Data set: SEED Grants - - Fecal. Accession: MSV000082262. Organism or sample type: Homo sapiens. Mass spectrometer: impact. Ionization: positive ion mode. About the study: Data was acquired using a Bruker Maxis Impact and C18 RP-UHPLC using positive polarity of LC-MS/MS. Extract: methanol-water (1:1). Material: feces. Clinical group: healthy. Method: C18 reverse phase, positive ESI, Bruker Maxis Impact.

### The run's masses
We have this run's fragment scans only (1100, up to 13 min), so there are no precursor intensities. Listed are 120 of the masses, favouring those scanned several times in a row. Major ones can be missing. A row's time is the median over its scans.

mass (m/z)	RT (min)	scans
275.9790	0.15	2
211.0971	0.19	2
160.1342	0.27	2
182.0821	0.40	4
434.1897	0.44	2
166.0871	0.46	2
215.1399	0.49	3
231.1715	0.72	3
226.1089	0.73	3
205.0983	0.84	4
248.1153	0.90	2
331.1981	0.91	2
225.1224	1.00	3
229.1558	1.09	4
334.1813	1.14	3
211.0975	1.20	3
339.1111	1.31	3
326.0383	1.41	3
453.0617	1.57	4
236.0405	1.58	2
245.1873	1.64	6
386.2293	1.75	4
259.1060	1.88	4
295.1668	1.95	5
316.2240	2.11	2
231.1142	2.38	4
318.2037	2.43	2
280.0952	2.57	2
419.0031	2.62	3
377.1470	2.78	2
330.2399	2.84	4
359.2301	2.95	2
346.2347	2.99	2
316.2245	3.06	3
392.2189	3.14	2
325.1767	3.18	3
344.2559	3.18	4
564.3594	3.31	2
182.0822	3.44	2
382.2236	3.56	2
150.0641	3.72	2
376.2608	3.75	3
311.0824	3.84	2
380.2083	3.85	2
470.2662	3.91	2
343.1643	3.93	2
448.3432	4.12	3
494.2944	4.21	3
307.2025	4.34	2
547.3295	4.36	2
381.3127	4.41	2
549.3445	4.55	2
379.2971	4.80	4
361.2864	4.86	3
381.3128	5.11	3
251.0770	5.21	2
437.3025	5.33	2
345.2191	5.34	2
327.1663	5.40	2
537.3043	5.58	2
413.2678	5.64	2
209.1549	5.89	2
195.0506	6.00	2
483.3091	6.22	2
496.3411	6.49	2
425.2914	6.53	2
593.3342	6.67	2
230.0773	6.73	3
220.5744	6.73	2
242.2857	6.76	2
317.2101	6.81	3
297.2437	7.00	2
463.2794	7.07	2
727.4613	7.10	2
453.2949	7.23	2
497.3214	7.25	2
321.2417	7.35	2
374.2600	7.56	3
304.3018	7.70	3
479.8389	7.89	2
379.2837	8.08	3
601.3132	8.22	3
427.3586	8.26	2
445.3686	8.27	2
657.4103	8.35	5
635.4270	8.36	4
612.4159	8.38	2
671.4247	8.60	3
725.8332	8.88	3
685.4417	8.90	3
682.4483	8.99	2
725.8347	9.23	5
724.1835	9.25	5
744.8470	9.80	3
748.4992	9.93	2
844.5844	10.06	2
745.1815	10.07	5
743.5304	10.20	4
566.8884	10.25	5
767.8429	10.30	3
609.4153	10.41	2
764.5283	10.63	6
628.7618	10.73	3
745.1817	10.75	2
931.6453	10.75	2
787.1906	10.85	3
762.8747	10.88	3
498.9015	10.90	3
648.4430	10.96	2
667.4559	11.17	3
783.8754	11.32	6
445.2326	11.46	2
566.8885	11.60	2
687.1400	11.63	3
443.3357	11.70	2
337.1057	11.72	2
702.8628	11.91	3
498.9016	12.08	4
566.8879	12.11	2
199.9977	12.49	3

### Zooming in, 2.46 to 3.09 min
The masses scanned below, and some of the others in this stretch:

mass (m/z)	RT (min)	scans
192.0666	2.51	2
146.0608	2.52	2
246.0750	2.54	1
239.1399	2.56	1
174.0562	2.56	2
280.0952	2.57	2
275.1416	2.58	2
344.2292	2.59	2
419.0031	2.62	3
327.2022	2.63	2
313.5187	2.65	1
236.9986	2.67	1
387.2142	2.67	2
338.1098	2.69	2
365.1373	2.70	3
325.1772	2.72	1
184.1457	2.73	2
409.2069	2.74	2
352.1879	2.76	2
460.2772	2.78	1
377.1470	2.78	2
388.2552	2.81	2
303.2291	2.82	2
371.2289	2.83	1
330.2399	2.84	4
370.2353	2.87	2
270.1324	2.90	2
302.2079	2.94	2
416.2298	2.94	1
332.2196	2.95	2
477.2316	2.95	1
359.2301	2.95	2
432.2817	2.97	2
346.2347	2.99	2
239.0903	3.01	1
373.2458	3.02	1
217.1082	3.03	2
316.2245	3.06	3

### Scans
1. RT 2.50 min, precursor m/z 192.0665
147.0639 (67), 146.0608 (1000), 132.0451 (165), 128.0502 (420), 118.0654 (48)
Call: Level 2: (2-oxo-2,3-dihydro-1H-indol-3-yl)acetic acid | C10H9NO3 | [M+H]+ | O=C(O)CC1C(O)=Nc2ccccc21 The isomer 2-oxo-1,2,3,4-tetrahydroquinoline-4-carboxylic acid (O=C1CC(C(=O)O)c2ccccc2N1) fits about as well.
Peak assignments:
m/z 118.0654 C8H8N+ (loss of C2H2O3)
m/z 128.0502 C9H6N+ (loss of CH2O2 + H2O)
m/z 132.0451 C8H6NO+ (loss of C2H4O2)
m/z 146.0608 C9H8NO+ (loss of CH2O2)

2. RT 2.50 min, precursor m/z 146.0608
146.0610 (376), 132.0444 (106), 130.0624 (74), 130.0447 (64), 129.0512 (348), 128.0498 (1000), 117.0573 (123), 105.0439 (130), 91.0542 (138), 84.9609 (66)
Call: The ion is C9H8NO+. Estimated probability 1.00. Likely class: Isoquinolines and derivatives. Possibly formed in the source.
Peak assignments:
m/z 91.0542 C7H7+ (loss of C2HNO)
m/z 117.0573 C8H7N+•
m/z 128.0498 C9H6N+ (loss of H2O)
m/z 132.0444 C8H6NO+ (loss of CH2)
m/z 146.0610 precursor

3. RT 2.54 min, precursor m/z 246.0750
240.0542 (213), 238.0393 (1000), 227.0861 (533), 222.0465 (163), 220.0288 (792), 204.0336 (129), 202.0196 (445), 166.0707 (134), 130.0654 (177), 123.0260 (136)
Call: Best ion formula, uncertain: C11H13NNaO4+. Another ion of the same compound would help confirm this. Some main peaks are unassigned, so the spectrum may be mixed.

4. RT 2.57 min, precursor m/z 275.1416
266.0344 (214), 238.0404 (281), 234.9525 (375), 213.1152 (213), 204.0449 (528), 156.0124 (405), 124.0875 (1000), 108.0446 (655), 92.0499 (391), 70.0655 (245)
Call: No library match. No formula scored well. Small ions: 70.0655 C4H8N+. Commonly read as 70.0655 (proline immonium), though other structures fit.

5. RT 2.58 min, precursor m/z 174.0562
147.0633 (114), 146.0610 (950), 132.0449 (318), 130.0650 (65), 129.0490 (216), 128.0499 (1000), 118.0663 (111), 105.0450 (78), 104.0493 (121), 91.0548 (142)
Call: Appears at about the same time as scan 1, and the two masses fit one molecule, C10H9NO3, as [M+H]+ there and [M+H-H2O]+ here. So this ion is probably C10H8NO2+.
Peak assignments:
m/z 91.0548 C7H7+ (loss of C3HNO2)
m/z 104.0493 C7H6N+ (loss of C3H2O2)
m/z 118.0663 C8H8N+ (loss of C2O2)
m/z 128.0499 C9H6N+ (loss of CH2O2)
m/z 130.0650 C9H8N+ (loss of CO2)
m/z 132.0449 C8H6NO+ (loss of C2H2O)
m/z 146.0610 C9H8NO+ (loss of CO)

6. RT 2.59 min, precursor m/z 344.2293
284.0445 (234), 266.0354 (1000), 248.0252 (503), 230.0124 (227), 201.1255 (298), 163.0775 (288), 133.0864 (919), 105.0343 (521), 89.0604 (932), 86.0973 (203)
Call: Best ion formula, uncertain: C14H34NO8+.

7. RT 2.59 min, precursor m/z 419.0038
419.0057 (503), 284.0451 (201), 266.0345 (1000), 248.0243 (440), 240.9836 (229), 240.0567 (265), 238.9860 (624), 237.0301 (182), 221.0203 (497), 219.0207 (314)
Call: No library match. No formula scored well.

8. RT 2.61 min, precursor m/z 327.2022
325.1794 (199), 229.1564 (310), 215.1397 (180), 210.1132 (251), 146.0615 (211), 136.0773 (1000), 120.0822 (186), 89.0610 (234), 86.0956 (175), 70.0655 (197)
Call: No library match. No formula scored well. Small ions: 136.0773 C8H10NO+, 120.0822 C8H10N+, 89.0610 C4H9O2+, 70.0655 C4H8N+. Commonly read as 136.0773 (tyrosine immonium), 120.0822 (phenylalanine immonium), 89.0610 (polyethylene glycol unit), though other structures fit.

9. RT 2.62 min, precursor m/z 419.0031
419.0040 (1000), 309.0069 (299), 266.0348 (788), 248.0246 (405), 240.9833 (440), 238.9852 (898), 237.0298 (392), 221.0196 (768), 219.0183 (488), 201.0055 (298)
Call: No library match. No formula scored well.

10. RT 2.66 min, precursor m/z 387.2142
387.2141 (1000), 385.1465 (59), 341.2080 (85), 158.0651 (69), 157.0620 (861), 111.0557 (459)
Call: Best ion formula, uncertain: C18H31N2O7+. Estimated probability 0.60.
Peak assignments:
m/z 111.0557 C5H7N2O+
m/z 157.0620 C6H9N2O3+
m/z 341.2080 C17H29N2O5+ (loss of CH2O2)
m/z 387.2141 precursor

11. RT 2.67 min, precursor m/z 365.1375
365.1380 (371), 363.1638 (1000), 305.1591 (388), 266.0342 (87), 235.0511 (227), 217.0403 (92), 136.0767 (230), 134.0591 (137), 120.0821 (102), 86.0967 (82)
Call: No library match. No formula scored well. Small ions: 120.0821 C8H10N+, 86.0967 C5H12N+.

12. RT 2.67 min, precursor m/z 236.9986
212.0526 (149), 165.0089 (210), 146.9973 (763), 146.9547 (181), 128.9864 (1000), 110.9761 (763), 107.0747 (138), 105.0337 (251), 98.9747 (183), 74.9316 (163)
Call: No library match. No formula scored well.

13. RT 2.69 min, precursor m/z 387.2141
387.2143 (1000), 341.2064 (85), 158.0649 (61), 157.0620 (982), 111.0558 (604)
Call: Best ion formula, uncertain: C18H31N2O7+. Estimated probability 0.60.
Peak assignments:
m/z 111.0558 C5H7N2O+
m/z 157.0620 C6H9N2O3+
m/z 387.2143 precursor

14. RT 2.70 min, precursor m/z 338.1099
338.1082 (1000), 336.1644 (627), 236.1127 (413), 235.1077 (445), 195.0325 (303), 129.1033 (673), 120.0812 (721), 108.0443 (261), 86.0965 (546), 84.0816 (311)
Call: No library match. No formula scored well. Small ions: 120.0812 C8H10N+, 86.0965 C5H12N+, 84.0816 C5H10N+. Commonly read as 120.0812 (phenylalanine immonium), 86.0965 (leucine or isoleucine immonium), 84.0816 (lysine or pipecolate immonium), though other structures fit.

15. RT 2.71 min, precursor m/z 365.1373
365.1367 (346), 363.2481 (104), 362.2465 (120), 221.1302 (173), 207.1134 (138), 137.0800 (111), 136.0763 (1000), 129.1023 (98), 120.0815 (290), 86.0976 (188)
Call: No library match. No formula scored well. Small ions: 120.0815 C8H10N+, 86.0976 C5H12N+. Commonly read as 120.0815 (phenylalanine immonium), 86.0976 (leucine or isoleucine immonium), though other structures fit.

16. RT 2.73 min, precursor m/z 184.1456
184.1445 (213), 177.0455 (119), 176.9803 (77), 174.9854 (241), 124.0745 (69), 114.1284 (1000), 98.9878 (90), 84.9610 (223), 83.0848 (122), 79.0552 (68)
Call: Ion C9H18N3O+, likely [M+H]+ of C9H17N3O; structure open. Estimated probability 0.83. Likely class: Carboxylic acids and derivatives. This scan alone may not settle the call.
Candidates for C9H17N3O [M+H]+, with the chance of each:
CCCCCC1C(=O)N=C(N)N1C (in silico) 13%
none of these 87%
Peak assignments:
m/z 79.0552 C6H7+
m/z 83.0848 C6H11+
m/z 114.1284 C7H16N+ (loss of C2H2N2O)
m/z 184.1445 precursor

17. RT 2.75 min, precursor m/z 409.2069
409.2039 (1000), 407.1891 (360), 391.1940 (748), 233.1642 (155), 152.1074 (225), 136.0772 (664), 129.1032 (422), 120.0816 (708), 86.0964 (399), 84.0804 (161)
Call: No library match. No formula scored well. Small ions: 136.0772 C8H10NO+, 120.0816 C8H10N+, 86.0964 C5H12N+, 84.0804 C5H10N+. Commonly read as 136.0772 (tyrosine immonium), 120.0816 (phenylalanine immonium), 86.0964 (leucine or isoleucine immonium), though other structures fit.

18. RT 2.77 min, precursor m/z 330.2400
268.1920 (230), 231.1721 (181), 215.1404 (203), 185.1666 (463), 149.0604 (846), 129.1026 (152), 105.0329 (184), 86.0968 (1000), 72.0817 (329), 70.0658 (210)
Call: Ion C16H32N3O4+, likely [M+H]+ of C16H31N3O4; structure open. Estimated probability 0.96.
Candidates for C16H31N3O4 [M+H]+, with the chance of each:
Leu-Val-Val, CC(C)CC(N)C(=O)NC(C(=O)NC(C(=O)O)C(C)C)C(C)C 7%
Ile-Val-Val, CCC(C)C(N)C(=O)NC(C(=O)NC(C(=O)O)C(C)C)C(C)C 5%
Val-Leu-Val, CC(C)CC(NC(=O)C(N)C(C)C)C(=O)NC(C(=O)O)C(C)C 5%
none of these 83%
Peak assignments:
m/z 70.0658 C4H8N+
m/z 72.0817 C4H10N+
m/z 86.0968 C5H12N+
m/z 105.0329 C5H3N3+•
m/z 129.1026 C6H13N2O+
m/z 149.0604 C9H9O2+
m/z 185.1666 C10H21N2O+
m/z 215.1404 C10H19N2O3+
m/z 231.1721 C11H23N2O3+ (loss of C5H9NO)
m/z 268.1920 C15H26NO3+ (loss of CH6N2O)

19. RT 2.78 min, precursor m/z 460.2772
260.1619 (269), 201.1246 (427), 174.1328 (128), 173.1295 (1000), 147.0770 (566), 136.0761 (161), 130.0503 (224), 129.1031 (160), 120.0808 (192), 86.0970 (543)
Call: Ion C20H38N5O7+, likely [M+H]+ of C20H37N5O7; structure open. Estimated probability 0.89.
Peak assignments:
m/z 86.0970 C5H12N+
m/z 120.0808 C8H10N+
m/z 129.1031 C6H13N2O+
m/z 130.0503 C5H8NO3+
m/z 136.0761 C8H10NO+
m/z 147.0770 C5H11N2O3+
m/z 173.1295 C8H17N2O2+
m/z 201.1246 C9H17N2O3+
m/z 260.1619 C11H22N3O4+

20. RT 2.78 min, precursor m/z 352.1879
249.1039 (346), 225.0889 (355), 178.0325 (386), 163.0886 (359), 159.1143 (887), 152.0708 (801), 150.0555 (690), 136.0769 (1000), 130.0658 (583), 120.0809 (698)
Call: Ion C17H26N3O5+, likely [M+H]+ of C17H25N3O5; structure open. Estimated probability 0.88.
Peak assignments:
m/z 120.0809 C8H10N+
m/z 130.0658 C9H8N+
m/z 136.0769 C8H10NO+
m/z 150.0555 C8H8NO2+
m/z 152.0708 C8H10NO2+
m/z 159.1143 C7H15N2O2+
m/z 163.0886 C9H11N2O+
m/z 225.0889 C10H13N2O4+
m/z 249.1039 C16H13N2O+

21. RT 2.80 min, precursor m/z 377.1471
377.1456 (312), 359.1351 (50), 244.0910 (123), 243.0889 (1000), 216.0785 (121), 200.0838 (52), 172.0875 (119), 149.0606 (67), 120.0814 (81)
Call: Formula C17H20N4O6, ion [M+H]+. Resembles Riboflavin (Cc1cc2nc3c(=O)[nH]c(=O)nc-3n(CC(O)C(O)C(O)CO)c2cc1C) but not peak for peak; possibly an isomer. Compound class: Organoheterocyclic compounds > Pteridines and derivatives.
Peak assignments:
m/z 172.0875 C10H10N3+
m/z 200.0838 C11H10N3O+
m/z 216.0785 C11H10N3O2+
m/z 359.1351 C17H19N4O5+ (loss of H2O)
m/z 377.1456 precursor

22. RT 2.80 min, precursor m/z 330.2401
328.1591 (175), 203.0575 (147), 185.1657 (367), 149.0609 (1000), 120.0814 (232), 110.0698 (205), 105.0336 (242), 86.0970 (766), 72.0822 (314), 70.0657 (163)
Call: Ion C16H32N3O4+, likely [M+H]+ of C16H31N3O4; structure open. Estimated probability 0.94.
Candidates for C16H31N3O4 [M+H]+, with the chance of each:
Leu-Val-Val, CC(C)CC(N)C(=O)NC(C(=O)NC(C(=O)O)C(C)C)C(C)C 7%
Ile-Val-Val, CCC(C)C(N)C(=O)NC(C(=O)NC(C(=O)O)C(C)C)C(C)C 5%
Val-Leu-Val, CC(C)CC(NC(=O)C(N)C(C)C)C(=O)NC(C(=O)O)C(C)C 5%
none of these 83%
Peak assignments:
m/z 70.0657 C4H8N+
m/z 72.0822 C4H10N+
m/z 86.0970 C5H12N+
m/z 105.0336 C7H5O+
m/z 120.0814 C8H10N+
m/z 149.0609 C9H9O2+
m/z 185.1657 C10H21N2O+

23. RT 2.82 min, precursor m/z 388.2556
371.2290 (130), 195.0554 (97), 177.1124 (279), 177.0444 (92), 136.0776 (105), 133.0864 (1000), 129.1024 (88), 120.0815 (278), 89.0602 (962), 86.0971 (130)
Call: The ion is C16H38NO9+. Estimated probability 0.99. Likely class: Organooxygen compounds.
Peak assignments:
m/z 89.0602 C4H9O2+
m/z 133.0864 C6H13O3+
m/z 177.1124 C8H17O4+
m/z 371.2290 C16H35O9+ (loss of NH3)

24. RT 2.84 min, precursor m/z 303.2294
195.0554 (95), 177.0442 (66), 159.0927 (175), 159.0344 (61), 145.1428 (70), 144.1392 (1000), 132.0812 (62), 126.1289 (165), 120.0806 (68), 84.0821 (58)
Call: Ion C15H31N2O4+, likely [M+H]+ of C15H30N2O4; structure open. Estimated probability 0.94. Likely class: Carboxylic acids and derivatives.
Peak assignments:
m/z 84.0821 C5H10N+
m/z 120.0806 C8H10N+
m/z 126.1289 C8H16N+
m/z 132.0812 C9H10N+
m/z 144.1392 C8H18NO+
m/z 159.0927 C10H11N2+

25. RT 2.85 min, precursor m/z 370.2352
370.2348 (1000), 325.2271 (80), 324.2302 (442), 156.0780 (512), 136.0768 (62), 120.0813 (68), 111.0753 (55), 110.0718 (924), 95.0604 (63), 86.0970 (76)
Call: Best ion formula, uncertain: C18H32N3O5+. Estimated probability 0.84. Likely class: Carboxylic acids and derivatives.
Peak assignments:
m/z 86.0970 C5H12N+
m/z 95.0604 C5H7N2+
m/z 110.0718 C5H8N3+
m/z 120.0813 C8H10N+
m/z 136.0768 C8H10NO+
m/z 156.0780 C6H10N3O2+
m/z 324.2302 C17H30N3O3+ (loss of CH2O2)
m/z 370.2348 precursor

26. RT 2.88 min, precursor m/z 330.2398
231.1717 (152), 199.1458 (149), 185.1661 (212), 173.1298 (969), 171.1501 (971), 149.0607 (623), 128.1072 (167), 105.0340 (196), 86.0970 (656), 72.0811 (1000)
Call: Ion C16H32N3O4+, likely [M+H]+ of C16H31N3O4; structure open. Estimated probability 0.96.
Peak assignments:
m/z 72.0811 C4H10N+
m/z 86.0970 C5H12N+
m/z 105.0340 C7H5O+
m/z 128.1072 C7H14NO+
m/z 149.0607 C9H9O2+
m/z 171.1501 C9H19N2O+
m/z 173.1298 C8H17N2O2+
m/z 185.1661 C10H21N2O+
m/z 199.1458 C10H19N2O2+
m/z 231.1717 C11H23N2O3+ (loss of C5H9NO)

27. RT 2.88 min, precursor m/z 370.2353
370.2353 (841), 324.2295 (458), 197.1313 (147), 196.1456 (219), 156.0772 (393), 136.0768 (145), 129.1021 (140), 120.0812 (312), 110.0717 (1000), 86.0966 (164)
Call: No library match. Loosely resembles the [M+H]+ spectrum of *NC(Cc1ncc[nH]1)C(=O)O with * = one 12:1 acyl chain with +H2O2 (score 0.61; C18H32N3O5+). Tentative formulas, best first: C18H32N3O5+ 0.81. If right, neutral C18H31N3O5, [M+H]+. If C18H32N3O5+: assigned product ions: 324.2295 C17H30N3O3+, 196.1456 C10H18N3O+, 156.0772 C6H10N3O2+, 136.0768 C8H10NO+, 129.1021 C6H13N2O+, 120.0812 C8H10N+, 110.0717 C5H8N3+, 86.0966 C5H12N+. Neutral losses: CH2O2 to 324.2295.

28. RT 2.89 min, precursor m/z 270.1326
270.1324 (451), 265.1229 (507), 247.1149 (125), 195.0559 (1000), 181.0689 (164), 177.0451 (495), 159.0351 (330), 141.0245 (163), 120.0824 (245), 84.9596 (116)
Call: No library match. No formula scored well. Small ions: 120.0824 C8H10N+. Commonly read as 120.0824 (phenylalanine immonium), though other structures fit.

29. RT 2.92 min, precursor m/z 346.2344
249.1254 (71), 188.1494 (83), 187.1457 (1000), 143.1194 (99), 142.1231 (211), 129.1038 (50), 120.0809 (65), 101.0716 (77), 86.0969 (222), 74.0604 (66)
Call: Ion C16H32N3O5+, likely [M+H]+ of C16H31N3O5; structure open. Estimated probability 0.97. Likely class: Polypeptides.
Candidates for C16H31N3O5 [M+H]+, with the chance of each:
Thr-Ile-Leu, CCC(C)C(NC(=O)C(N)C(C)O)C(=O)NC(CC(C)C)C(=O)O 10%
Thr-Ile-Ile, CCC(C)C(NC(=O)C(NC(=O)C(N)C(C)O)C(C)CC)C(=O)O 8%
Thr-Leu-Ile, CCC(C)C(NC(=O)C(CC(C)C)NC(=O)C(N)C(C)O)C(=O)O 5%
Thr-Leu-Leu, CC(C)CC(NC(=O)C(CC(C)C)NC(=O)C(N)C(C)O)C(=O)O 4%
none of these 73%
Peak assignments:
m/z 74.0604 C3H8NO+
m/z 86.0969 C5H12N+
m/z 101.0716 C4H9N2O+
m/z 120.0809 C8H10N+
m/z 129.1038 C6H13N2O+
m/z 142.1231 C8H16NO+
m/z 143.1194 C7H15N2O+
m/z 187.1457 C9H19N2O2+

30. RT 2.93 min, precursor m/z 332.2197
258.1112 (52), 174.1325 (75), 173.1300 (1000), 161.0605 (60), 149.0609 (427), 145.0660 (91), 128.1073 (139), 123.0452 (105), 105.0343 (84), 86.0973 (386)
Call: Ion C15H30N3O5+, likely [M+H]+ of C15H29N3O5; structure open. This scan alone may not settle the call. Estimated probability 0.87.
Candidates for C15H29N3O5 [M+H]+, with the chance of each:
Ser-Leu-Leu, CC(C)CC(NC(=O)C(CC(C)C)NC(=O)C(N)CO)C(=O)O 12%
Ser-Ile-Leu, CCC(C)C(NC(=O)C(N)CO)C(=O)NC(CC(C)C)C(=O)O 4%
Ser-Leu-Ile, CCC(C)C(NC(=O)C(CC(C)C)NC(=O)C(N)CO)C(=O)O 3%
Ser-Ile-Ile, CCC(C)C(NC(=O)C(NC(=O)C(N)CO)C(C)CC)C(=O)O 3%
none of these 78%
Peak assignments:
m/z 86.0973 C5H12N+
m/z 105.0343 C7H5O+
m/z 123.0452 C7H7O2+
m/z 128.1073 C7H14NO+
m/z 145.0660 C10H9O+
m/z 149.0609 C9H9O2+
m/z 161.0605 C10H9O2+
m/z 173.1300 C8H17N2O2+

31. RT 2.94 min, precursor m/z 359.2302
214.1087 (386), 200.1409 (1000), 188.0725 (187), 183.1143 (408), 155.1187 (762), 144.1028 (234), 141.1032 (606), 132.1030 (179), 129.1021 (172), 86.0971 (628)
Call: Tentatively Asn-Ile-Leu, CCC(C)C(NC(=O)C(N)CC(N)=O)C(=O)NC(CC(C)C)C(=O)O or a related isomer (C16H30N4O5, [M+H]+). Estimated probability 0.52. Likely class: Polypeptides.
Peak assignments:
m/z 86.0971 C5H12N+
m/z 129.1021 C6H13N2O+
m/z 132.1030 C6H14NO2+
m/z 141.1032 C7H13N2O+
m/z 144.1028 C7H14NO2+
m/z 155.1187 C8H15N2O+
m/z 183.1143 C9H15N2O2+
m/z 188.0725 C11H10NO2+
m/z 200.1409 C9H18N3O2+
m/z 214.1087 C10H16NO4+

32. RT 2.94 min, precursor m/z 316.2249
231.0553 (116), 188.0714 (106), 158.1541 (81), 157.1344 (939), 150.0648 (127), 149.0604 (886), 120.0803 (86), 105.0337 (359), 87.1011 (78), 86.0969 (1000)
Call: Ion C15H30N3O4+, likely [M+H]+ of C15H29N3O4; structure open. Estimated probability 0.93.
Candidates for C15H29N3O4 [M+H]+, with the chance of each:
Ala-Leu-Leu, CC(C)CC(NC(=O)C(CC(C)C)NC(=O)C(C)N)C(=O)O 12%
Ala-Leu-Ile, CCC(C)C(NC(=O)C(CC(C)C)NC(=O)C(C)N)C(=O)O 5%
Ala-Ile-Ile, CCC(C)C(NC(=O)C(NC(=O)C(C)N)C(C)CC)C(=O)O 4%
Ala-Ile-Leu, CCC(C)C(NC(=O)C(C)N)C(=O)NC(CC(C)C)C(=O)O 4%
none of these 75%
Peak assignments:
m/z 86.0969 C5H12N+
m/z 105.0337 C7H5O+
m/z 120.0803 C8H10N+
m/z 149.0604 C9H9O2+
m/z 157.1344 C8H17N2O+
m/z 158.1541 C9H20NO+

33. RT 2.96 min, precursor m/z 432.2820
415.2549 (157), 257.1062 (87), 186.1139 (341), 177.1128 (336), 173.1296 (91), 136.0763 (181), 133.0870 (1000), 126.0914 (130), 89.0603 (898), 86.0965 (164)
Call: The ion is C18H42NO10+. Estimated probability 0.94. Likely class: Organooxygen compounds. This scan alone may not settle the call.
Peak assignments:
m/z 89.0603 C4H9O2+
m/z 133.0870 C6H13O3+
m/z 177.1128 C8H17O4+
m/z 186.1139 C9H16NO3+
m/z 415.2549 C18H39O10+ (loss of NH3)

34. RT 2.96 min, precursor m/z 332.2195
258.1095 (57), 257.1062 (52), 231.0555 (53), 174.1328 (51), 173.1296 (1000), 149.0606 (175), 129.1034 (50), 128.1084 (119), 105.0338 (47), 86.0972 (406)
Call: Ion C15H30N3O5+, likely [M+H]+ of C15H29N3O5; structure open. Estimated probability 0.94. Likely class: Carboxylic acids and derivatives.
Candidates for C15H29N3O5 [M+H]+, with the chance of each:
Ser-Ile-Ile, CCC(C)C(NC(=O)C(NC(=O)C(N)CO)C(C)CC)C(=O)O 16%
Ser-Ile-Leu, CCC(C)C(NC(=O)C(N)CO)C(=O)NC(CC(C)C)C(=O)O 10%
Ser-Leu-Leu, CC(C)CC(NC(=O)C(CC(C)C)NC(=O)C(N)CO)C(=O)O 4%
Ser-Leu-Ile, CCC(C)C(NC(=O)C(CC(C)C)NC(=O)C(N)CO)C(=O)O 4%
none of these 66%
Peak assignments:
m/z 86.0972 C5H12N+
m/z 105.0338 C7H5O+
m/z 128.1084 C7H14NO+
m/z 129.1034 C6H13N2O+
m/z 149.0606 C9H9O2+
m/z 173.1296 C8H17N2O2+

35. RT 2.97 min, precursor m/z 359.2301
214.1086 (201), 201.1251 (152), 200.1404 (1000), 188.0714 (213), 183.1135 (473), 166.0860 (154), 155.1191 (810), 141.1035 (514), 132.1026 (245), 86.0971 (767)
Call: Ion C16H31N4O5+, likely [M+H]+ of C16H30N4O5; structure open. Estimated probability 0.95. Likely class: Polypeptides.
Peak assignments:
m/z 86.0971 C5H12N+
m/z 132.1026 C6H14NO2+
m/z 141.1035 C7H13N2O+
m/z 155.1191 C8H15N2O+
m/z 183.1135 C9H15N2O2+
m/z 188.0714 C11H10NO2+
m/z 200.1404 C9H18N3O2+
m/z 201.1251 C9H17N2O3+
m/z 214.1086 C10H16NO4+

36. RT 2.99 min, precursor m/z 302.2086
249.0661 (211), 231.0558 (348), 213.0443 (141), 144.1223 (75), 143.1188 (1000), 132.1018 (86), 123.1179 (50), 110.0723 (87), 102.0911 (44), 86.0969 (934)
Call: Ion C14H28N3O4+, likely [M+H]+ of C14H27N3O4; structure open. Estimated probability 0.95.
Peak assignments:
m/z 86.0969 C5H12N+
m/z 102.0911 C5H12NO+
m/z 110.0723 C5H8N3+
m/z 123.1179 C9H15+
m/z 132.1018 C6H14NO2+
m/z 143.1188 C7H15N2O+

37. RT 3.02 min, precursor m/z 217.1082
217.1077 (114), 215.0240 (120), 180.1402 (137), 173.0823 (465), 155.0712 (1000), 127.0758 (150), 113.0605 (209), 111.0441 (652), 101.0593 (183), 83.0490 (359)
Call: Tentatively Lactone G (AA-DEG), O=C1CCCCC(=O)OCCOCCO1 or a related isomer (C10H16O5, [M+H]+). Estimated probability 0.53.
Candidates, with the chance of each:
Lactone G (AA-DEG), O=C1CCCCC(=O)OCCOCCO1 as [M+H]+ 31%
bis(2-hydroxyethyl) hexanedioate, O=C(CCCCC(=O)OCCO)OCCO as [M+H-H2O]+ 21%
none of these 48%
Peak assignments:
m/z 83.0490 C5H7O+
m/z 101.0593 C5H9O2+
m/z 111.0441 C6H7O2+
m/z 113.0605 C6H9O2+
m/z 127.0758 C7H11O2+ (loss of C3H6O3)
m/z 155.0712 C8H11O3+ (loss of C2H6O2)
m/z 173.0823 C8H13O4+ (loss of C2H4O)
m/z 217.1077 precursor

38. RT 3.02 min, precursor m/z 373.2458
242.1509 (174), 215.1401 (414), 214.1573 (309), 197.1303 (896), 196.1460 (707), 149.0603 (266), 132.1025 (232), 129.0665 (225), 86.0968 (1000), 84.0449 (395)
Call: Ion C17H33N4O5+, likely [M+H]+ of C17H32N4O5; structure open. Estimated probability 0.96.
Peak assignments:
m/z 84.0449 C4H6NO+
m/z 86.0968 C5H12N+
m/z 129.0665 C5H9N2O2+
m/z 132.1025 C6H14NO2+
m/z 149.0603 C9H9O2+
m/z 196.1460 C10H18N3O+
m/z 197.1303 C10H17N2O2+
m/z 215.1401 C10H19N2O3+
m/z 242.1509 C11H20N3O3+

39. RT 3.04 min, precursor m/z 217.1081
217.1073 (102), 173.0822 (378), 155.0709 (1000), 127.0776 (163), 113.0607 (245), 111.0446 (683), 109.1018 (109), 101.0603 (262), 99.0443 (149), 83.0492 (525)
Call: Tentatively Lactone G (AA-DEG), O=C1CCCCC(=O)OCCOCCO1 or a related isomer (C10H16O5, [M+H]+). Estimated probability 0.54.
Candidates, with the chance of each:
Lactone G (AA-DEG), O=C1CCCCC(=O)OCCOCCO1 as [M+H]+ 31%
bis(2-hydroxyethyl) hexanedioate, O=C(CCCCC(=O)OCCO)OCCO as [M+H-H2O]+ 21%
none of these 48%
Peak assignments:
m/z 83.0492 C5H7O+
m/z 99.0443 C5H7O2+
m/z 101.0603 C5H9O2+
m/z 109.1018 C8H13+
m/z 111.0446 C6H7O2+
m/z 113.0607 C6H9O2+
m/z 155.0709 C8H11O3+ (loss of C2H6O2)
m/z 173.0822 C8H13O4+ (loss of C2H4O)
m/z 217.1073 precursor

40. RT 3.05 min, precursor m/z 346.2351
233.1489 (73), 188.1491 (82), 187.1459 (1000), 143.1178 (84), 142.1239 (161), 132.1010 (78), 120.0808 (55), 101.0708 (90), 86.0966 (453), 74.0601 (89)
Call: Ion C16H32N3O5+, likely [M+H]+ of C16H31N3O5; structure open. Estimated probability 0.96.
Candidates for C16H31N3O5 [M+H]+, with the chance of each:
Thr-Ile-Leu, CCC(C)C(NC(=O)C(N)C(C)O)C(=O)NC(CC(C)C)C(=O)O 10%
Thr-Ile-Ile, CCC(C)C(NC(=O)C(NC(=O)C(N)C(C)O)C(C)CC)C(=O)O 8%
Thr-Leu-Ile, CCC(C)C(NC(=O)C(CC(C)C)NC(=O)C(N)C(C)O)C(=O)O 5%
Thr-Leu-Leu, CC(C)CC(NC(=O)C(CC(C)C)NC(=O)C(N)C(C)O)C(=O)O 4%
none of these 73%
Peak assignments:
m/z 74.0601 C3H8NO+
m/z 86.0966 C5H12N+
m/z 101.0708 C4H9N2O+
m/z 120.0808 C8H10N+
m/z 142.1239 C8H16NO+
m/z 143.1178 C7H15N2O+
m/z 187.1459 C9H19N2O2+

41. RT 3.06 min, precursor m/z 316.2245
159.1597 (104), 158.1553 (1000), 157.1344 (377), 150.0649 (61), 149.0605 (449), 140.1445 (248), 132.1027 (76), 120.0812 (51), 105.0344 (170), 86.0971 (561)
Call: Ion C15H30N3O4+, likely [M+H]+ of C15H29N3O4; structure open. This scan alone may not settle the call. Estimated probability 0.90.
Candidates for C15H29N3O4 [M+H]+, with the chance of each:
Ala-Leu-Leu, CC(C)CC(NC(=O)C(CC(C)C)NC(=O)C(C)N)C(=O)O 10%
Ala-Leu-Ile, CCC(C)C(NC(=O)C(CC(C)C)NC(=O)C(C)N)C(=O)O 4%
Ala-Ile-Ile, CCC(C)C(NC(=O)C(NC(=O)C(C)N)C(C)CC)C(=O)O 3%
Ala-Ile-Leu, CCC(C)C(NC(=O)C(C)N)C(=O)NC(CC(C)C)C(=O)O 3%
none of these 80%
Peak assignments:
m/z 86.0971 C5H12N+
m/z 105.0344 C7H5O+
m/z 120.0812 C8H10N+
m/z 132.1027 C6H14NO2+
m/z 140.1445 C9H18N+
m/z 149.0605 C9H9O2+
m/z 157.1344 C8H17N2O+
m/z 158.1553 C9H20NO+

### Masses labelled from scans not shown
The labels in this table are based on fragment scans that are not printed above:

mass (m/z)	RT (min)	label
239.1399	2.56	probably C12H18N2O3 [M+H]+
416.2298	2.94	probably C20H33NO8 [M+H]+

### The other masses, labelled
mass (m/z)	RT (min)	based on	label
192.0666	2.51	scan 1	putatively (2-oxo-2,3-dihydro-1H-indol-3-yl)acetic acid or an isomer, C10H9NO3 [M+H]+
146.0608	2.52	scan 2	C9H8NO+
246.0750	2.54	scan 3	tentatively C11H13NNaO4+ (the spectrum may be mixed)
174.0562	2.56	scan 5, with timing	probably [M+H-H2O]+ of the molecule that gives 192.0666 (putatively (2-oxo-2,3-dihydro-1H-indol-3-yl)acetic acid or an isomer)
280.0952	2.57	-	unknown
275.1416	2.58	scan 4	unknown
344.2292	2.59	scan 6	tentatively C14H34NO8+
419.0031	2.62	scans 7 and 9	unknown
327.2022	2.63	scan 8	unknown
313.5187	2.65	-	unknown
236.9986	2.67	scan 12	unknown
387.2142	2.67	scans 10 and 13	tentatively C18H31N2O7+
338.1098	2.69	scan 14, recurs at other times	unknown (perhaps background, or a peak's tail)
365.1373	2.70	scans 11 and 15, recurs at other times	unknown (perhaps background, or a peak's tail)
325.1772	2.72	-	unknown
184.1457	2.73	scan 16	probably C9H17N3O [M+H]+
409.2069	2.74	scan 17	unknown
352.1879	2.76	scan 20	probably C17H25N3O5 [M+H]+
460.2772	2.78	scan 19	probably C20H37N5O7 [M+H]+
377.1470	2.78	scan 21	tentatively Riboflavin or an isomer, C17H20N4O6 [M+H]+
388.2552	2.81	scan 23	C16H38NO9+
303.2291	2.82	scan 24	probably C15H30N2O4 [M+H]+
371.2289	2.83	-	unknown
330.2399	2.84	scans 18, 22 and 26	probably C16H31N3O4 [M+H]+
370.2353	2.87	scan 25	tentatively C18H32N3O5+
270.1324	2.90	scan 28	unknown
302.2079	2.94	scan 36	probably C14H27N3O4 [M+H]+
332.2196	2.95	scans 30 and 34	probably C15H29N3O5 [M+H]+
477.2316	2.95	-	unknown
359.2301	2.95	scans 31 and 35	tentatively Asn-Ile-Leu or an isomer, C16H30N4O5 [M+H]+
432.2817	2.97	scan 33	probably C18H42NO10+
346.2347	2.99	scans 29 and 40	probably C16H31N3O5 [M+H]+
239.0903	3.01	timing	probably [M+Na]+ of the molecule that gives 217.1082 (tentatively Lactone G (AA-DEG) or an isomer), usually a lab contaminant
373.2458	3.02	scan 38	probably C17H32N4O5 [M+H]+
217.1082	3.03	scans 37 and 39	tentatively Lactone G (AA-DEG) or an isomer, C10H16O5 [M+H]+, usually a lab contaminant
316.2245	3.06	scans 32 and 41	probably C15H29N3O4 [M+H]+

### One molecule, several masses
- At 2.51 min, 2 masses probably come from one molecule, putatively (2-oxo-2,3-dihydro-1H-indol-3-yl)acetic acid or an isomer (C10H9NO3): 192.0666 [M+H]+ and 174.0562 [M+H-H2O]+.
- At 3.03 min, 2 masses probably come from one molecule, tentatively Lactone G (AA-DEG) or an isomer (C10H16O5), usually a lab contaminant: 217.1082 [M+H]+ and 239.0903 [M+Na]+.